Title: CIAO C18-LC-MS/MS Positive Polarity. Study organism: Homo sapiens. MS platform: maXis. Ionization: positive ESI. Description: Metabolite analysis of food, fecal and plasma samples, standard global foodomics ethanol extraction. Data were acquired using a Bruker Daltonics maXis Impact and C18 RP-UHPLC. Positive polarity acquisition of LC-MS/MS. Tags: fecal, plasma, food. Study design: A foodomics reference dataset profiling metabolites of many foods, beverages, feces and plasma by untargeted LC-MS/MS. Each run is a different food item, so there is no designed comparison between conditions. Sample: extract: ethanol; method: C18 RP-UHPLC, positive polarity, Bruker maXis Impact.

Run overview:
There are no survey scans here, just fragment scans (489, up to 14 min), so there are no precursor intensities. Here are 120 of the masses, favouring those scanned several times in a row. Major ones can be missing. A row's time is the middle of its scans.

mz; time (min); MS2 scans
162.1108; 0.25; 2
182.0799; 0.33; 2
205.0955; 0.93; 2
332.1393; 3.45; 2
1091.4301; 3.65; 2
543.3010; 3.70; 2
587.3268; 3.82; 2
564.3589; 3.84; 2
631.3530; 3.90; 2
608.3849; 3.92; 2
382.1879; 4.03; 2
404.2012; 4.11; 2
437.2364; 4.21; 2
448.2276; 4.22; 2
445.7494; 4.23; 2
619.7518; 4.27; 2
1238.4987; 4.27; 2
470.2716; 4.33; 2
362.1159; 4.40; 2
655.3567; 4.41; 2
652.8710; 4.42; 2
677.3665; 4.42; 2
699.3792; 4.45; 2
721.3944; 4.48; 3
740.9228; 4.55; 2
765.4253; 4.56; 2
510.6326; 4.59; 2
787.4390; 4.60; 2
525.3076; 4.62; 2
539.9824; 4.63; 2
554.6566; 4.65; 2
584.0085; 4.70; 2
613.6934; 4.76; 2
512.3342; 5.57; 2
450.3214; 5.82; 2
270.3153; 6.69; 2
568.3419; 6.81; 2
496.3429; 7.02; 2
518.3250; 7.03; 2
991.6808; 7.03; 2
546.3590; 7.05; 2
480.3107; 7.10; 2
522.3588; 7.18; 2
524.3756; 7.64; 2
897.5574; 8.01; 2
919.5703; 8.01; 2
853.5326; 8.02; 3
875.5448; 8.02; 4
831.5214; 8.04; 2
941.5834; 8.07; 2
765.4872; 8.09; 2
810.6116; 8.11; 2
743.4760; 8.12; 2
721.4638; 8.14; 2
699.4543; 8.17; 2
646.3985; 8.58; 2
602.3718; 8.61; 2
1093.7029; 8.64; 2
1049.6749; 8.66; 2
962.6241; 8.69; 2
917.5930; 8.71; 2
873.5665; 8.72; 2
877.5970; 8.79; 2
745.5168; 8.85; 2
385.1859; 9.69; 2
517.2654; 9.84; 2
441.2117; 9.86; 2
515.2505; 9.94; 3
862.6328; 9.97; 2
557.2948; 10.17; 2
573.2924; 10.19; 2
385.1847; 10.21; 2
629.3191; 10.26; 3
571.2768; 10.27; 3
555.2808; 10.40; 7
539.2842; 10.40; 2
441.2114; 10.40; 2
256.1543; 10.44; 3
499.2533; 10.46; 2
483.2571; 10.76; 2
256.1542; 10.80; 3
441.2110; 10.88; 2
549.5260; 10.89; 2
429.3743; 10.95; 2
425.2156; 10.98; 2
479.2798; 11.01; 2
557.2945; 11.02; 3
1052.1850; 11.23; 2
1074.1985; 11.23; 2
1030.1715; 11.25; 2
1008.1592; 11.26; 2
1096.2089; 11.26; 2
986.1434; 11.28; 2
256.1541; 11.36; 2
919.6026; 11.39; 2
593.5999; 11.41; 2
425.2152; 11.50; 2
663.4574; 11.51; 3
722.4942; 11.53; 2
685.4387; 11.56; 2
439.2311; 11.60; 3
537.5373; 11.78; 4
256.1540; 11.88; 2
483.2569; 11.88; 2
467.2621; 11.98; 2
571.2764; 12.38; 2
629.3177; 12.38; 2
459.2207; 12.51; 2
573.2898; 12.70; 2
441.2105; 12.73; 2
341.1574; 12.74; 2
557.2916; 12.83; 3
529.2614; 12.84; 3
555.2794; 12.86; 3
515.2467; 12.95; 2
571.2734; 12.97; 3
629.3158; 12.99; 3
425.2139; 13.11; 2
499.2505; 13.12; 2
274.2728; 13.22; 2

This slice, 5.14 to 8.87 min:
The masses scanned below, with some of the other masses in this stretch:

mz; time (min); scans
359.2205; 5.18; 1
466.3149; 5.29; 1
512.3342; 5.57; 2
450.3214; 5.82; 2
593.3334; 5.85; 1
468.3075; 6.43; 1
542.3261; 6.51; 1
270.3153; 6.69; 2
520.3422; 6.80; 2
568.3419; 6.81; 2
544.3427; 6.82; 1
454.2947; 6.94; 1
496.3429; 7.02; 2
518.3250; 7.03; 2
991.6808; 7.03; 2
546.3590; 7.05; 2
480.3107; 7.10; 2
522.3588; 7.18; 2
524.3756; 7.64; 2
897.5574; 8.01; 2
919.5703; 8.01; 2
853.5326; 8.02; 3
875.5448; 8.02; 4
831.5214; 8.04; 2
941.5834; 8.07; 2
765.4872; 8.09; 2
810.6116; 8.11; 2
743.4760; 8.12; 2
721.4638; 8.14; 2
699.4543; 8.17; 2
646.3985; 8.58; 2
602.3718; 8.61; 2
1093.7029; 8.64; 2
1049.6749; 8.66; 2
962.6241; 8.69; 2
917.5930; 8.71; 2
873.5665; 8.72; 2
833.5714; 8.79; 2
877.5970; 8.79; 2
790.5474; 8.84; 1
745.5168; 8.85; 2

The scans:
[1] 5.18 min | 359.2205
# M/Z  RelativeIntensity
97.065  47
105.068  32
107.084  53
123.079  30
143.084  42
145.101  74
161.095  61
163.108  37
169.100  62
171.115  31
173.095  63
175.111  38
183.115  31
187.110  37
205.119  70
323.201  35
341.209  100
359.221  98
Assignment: Assigned ions: 341.209 C22H29O3+, 205.119 C13H17O2+, 145.101 C11H13+. C22H31O4+; most likely C22H30O4 as [M+H]+. No structure assigned. Class: Steroids and steroid derivatives.
Candidates for C22H30O4 [M+H]+, with the chance of each:
- Canrenoic acid, CC12CCC(=O)C=C1C=CC1C2CCC2(C)C1CCC2(O)CCC(=O)O, p=0.12
- CC12CCC(=O)CC1=CCC1C2C(O)CC2(C)C1CCC21CCC(=O)O1, p=0.07
- CC1C2CCC3=CC(=O)CCC3(C)C23OC3CC1(C)C1(C)CCC(=O)O1, p=0.05
- other, p=0.76

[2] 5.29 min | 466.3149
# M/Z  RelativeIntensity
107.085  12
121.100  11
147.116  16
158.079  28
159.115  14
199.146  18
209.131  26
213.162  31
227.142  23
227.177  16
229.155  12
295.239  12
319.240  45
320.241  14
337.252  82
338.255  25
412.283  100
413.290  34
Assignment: Peaks explained: 412.283 C26H38NO3+, 319.240 C24H31+. [M+H]+ of C26H43NO6, probably glycocholic acid, CC(CCC(=O)NCC(=O)O)C1CCC2C3C(O)CC4CC(O)CCC4(C)C3CC(O)C12C. Class: Steroids and steroid derivatives.
Candidates for C26H43NO6 [M+H]+, with the chance of each:
- glycocholic acid, CC(CCC(=O)NCC(=O)O)C1CCC2C3C(O)CC4CC(O)CCC4(C)C3CC(O)C12C, p=0.84
- other, p=0.16

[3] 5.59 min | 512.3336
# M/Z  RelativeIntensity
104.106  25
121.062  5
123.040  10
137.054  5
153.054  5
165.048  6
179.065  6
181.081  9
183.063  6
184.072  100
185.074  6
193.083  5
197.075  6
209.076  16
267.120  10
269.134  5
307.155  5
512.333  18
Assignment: Fragments: 267.120 C14H19O5+, 183.063 C9H11O4+, 104.106 C5H14NO+. Ion formula C24H51NO8P+; adduct and structure open.

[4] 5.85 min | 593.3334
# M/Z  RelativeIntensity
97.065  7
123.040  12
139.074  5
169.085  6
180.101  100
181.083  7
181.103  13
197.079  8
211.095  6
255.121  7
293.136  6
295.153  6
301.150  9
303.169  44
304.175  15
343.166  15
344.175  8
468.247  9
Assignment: Assigned product ions: 180.101 C10H14NO2+, 97.065 C6H9O+. Tentatively Urobilinogen, CCC1=C(C)C(Cc2[nH]c(Cc3[nH]c(CC4NC(=O)C(C)=C4CC)c(C)c3CCC(=O)O)c(CCC(=O)O)c2C)NC1=O (C33H44N4O6, [M+H]+). Class: Tetrapyrroles and derivatives.
Candidates for C33H44N4O6 [M+H]+, with the chance of each:
- Urobilinogen, CCC1=C(C)C(Cc2[nH]c(Cc3[nH]c(CC4NC(=O)C(C)=C4CC)c(C)c3CCC(=O)O)c(CCC(=O)O)c2C)NC1=O, p=0.57
- CCC1=C(C)C(Cc2[nH]c(Cc3[nH]c(CC4NC(=O)C(CC)=C4C)c(C)c3CCC(=O)O)c(CCC(=O)O)c2C)NC1=O, p=0.06
- other, p=0.37

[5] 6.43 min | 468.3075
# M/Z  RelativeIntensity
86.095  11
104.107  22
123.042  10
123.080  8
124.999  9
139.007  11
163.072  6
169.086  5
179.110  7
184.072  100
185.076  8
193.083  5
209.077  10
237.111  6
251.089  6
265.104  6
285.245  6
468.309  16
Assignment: Assigned ions: 193.083 C11H13O3+, 169.086 C9H13O3+, 163.072 C10H11O2+, 124.999 C2H6O4P+, 104.107 C5H14NO+, 86.095 C5H12N+. Ion formula C22H47NO7P+; adduct and structure open. Class: Glycerophospholipids.

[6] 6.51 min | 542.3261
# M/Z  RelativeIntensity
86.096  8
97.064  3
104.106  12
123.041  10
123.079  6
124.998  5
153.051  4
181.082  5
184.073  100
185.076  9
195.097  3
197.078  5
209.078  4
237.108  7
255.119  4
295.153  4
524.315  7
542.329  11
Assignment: Fragments: 524.315 C28H47NO6P+, 104.106 C5H14NO+, 86.096 C5H12N+. C28H49NO7P+; most likely C28H48NO7P as [M+H]+. No structure assigned. Class: Glycerophospholipids.

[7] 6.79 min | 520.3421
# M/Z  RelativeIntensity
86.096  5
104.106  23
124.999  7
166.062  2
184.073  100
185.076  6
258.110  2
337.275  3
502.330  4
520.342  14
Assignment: Fragments: 124.999 C2H6O4P+, 104.106 C5H14NO+, 86.096 C5H12N+. C26H51NO7P+; most likely C26H50NO7P as [M+H]+. No structure assigned. Class: Glycerophospholipids.

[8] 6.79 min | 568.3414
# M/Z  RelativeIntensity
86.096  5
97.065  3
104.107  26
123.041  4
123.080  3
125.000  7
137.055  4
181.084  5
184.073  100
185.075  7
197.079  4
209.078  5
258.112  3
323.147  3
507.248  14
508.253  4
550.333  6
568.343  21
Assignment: Probably LPC 22:6, C30H50NO7P, as [M+H]+.

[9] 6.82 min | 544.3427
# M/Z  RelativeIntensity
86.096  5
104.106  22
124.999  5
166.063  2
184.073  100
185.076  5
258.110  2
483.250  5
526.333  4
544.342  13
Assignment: Fragment formulas: 124.999 C2H6O4P+, 104.106 C5H14NO+, 86.096 C5H12N+. Probably LPC 20:4, C28H50NO7P, as [M+H]+.

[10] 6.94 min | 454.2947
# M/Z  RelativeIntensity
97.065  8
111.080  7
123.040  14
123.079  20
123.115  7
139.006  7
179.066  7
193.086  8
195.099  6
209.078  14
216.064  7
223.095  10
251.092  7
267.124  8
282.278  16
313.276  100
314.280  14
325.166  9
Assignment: Fragments: 282.278 C18H36NO+, 223.095 C12H15O4+, 193.086 C11H13O3+, 97.065 C6H9O+. Ion formula probably C21H45NO7P+.

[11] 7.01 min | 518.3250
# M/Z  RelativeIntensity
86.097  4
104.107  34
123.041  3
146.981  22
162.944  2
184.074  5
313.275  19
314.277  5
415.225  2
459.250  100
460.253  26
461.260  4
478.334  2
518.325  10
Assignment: Assigned product ions: 461.260 C21H43NaO7P+, 104.107 C5H14NO+, 86.097 C5H12N+. Ion formula C24H50NNaO7P+; adduct and structure open.

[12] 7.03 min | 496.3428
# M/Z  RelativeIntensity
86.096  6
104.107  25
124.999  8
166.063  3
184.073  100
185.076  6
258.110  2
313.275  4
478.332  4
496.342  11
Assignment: Fragment formulas: 124.999 C2H6O4P+, 104.107 C5H14NO+, 86.096 C5H12N+. Ion formula C24H51NO7P+; adduct and structure open. Class: Glycerophospholipids.

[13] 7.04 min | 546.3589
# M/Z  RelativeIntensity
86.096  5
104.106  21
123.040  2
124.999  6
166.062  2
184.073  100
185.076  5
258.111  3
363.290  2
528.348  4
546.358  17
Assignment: Peaks explained: 124.999 C2H6O4P+, 104.106 C5H14NO+. Probably LPC 20:3, C28H52NO7P, as [M+H]+.

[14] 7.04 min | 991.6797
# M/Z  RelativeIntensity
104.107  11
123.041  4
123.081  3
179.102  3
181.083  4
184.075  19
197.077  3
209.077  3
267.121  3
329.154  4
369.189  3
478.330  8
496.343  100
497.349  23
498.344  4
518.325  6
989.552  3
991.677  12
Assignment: Ion formula C48H101N2O14P2+; adduct and structure open. A better scan would help confirm this.

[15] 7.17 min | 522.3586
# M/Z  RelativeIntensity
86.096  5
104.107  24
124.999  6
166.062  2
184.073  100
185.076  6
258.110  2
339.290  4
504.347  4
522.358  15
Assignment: Assigned product ions: 124.999 C2H6O4P+, 104.107 C5H14NO+, 86.096 C5H12N+. Ion formula C26H53NO7P+; adduct and structure open. Class: Glycerophospholipids.

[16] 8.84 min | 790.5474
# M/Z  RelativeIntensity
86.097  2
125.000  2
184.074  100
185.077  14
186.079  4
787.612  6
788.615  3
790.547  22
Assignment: C42H81NO10P+; most likely C42H80NO10P as [M+H]+. No structure assigned. Class: Glycerophospholipids.

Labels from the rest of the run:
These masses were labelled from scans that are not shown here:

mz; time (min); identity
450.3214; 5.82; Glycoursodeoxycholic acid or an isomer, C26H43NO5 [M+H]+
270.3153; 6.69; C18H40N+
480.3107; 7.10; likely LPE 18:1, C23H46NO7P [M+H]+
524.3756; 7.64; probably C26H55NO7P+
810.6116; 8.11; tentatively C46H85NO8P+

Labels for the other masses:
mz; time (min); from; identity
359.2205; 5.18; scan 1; probably C22H30O4 [M+H]+
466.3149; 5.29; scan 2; likely glycocholic acid, C26H43NO6 [M+H]+
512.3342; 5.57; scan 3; C24H51NO8P+
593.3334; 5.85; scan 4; tentatively Urobilinogen, C33H44N4O6 [M+H]+
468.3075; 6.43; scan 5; C22H47NO7P+
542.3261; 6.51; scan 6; probably C28H48NO7P [M+H]+
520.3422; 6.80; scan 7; probably C26H50NO7P [M+H]+
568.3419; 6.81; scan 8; likely LPC 22:6, C30H50NO7P [M+H]+
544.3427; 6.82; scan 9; likely LPC 20:4, C28H50NO7P [M+H]+
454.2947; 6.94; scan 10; tentatively C21H45NO7P+
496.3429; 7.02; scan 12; C24H51NO7P+
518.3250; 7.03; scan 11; probably C24H50NNaO7P+
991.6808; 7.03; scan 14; probably C48H101N2O14P2+
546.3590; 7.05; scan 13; likely LPC 20:3, C28H52NO7P [M+H]+
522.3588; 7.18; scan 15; C26H53NO7P+
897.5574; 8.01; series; likely a PEG-type polymer or detergent, in a series 44.026 Da apart in neutral mass
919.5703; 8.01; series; likely a PEG-type polymer or detergent, in a series 44.026 Da apart in neutral mass
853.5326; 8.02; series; likely a PEG-type polymer or detergent, in a series 44.026 Da apart in neutral mass
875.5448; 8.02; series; likely a PEG-type polymer or detergent, in a series 44.026 Da apart in neutral mass
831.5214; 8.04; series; likely a PEG-type polymer or detergent, in a series 44.026 Da apart in neutral mass
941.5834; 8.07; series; likely a PEG-type polymer or detergent, in a series 44.026 Da apart in neutral mass
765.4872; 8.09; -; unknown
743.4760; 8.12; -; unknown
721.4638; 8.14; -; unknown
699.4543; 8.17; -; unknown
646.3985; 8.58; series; likely a PEG-type polymer or detergent, in a series 44.026 Da apart in neutral mass
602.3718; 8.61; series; likely a PEG-type polymer or detergent, in a series 44.026 Da apart in neutral mass
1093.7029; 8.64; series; likely a PEG-type polymer or detergent, in a series 44.026 Da apart in neutral mass
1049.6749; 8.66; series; likely a PEG-type polymer or detergent, in a series 44.026 Da apart in neutral mass
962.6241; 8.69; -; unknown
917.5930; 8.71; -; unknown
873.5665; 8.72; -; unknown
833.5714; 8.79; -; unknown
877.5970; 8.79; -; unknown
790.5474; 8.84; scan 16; probably C42H80NO10P [M+H]+
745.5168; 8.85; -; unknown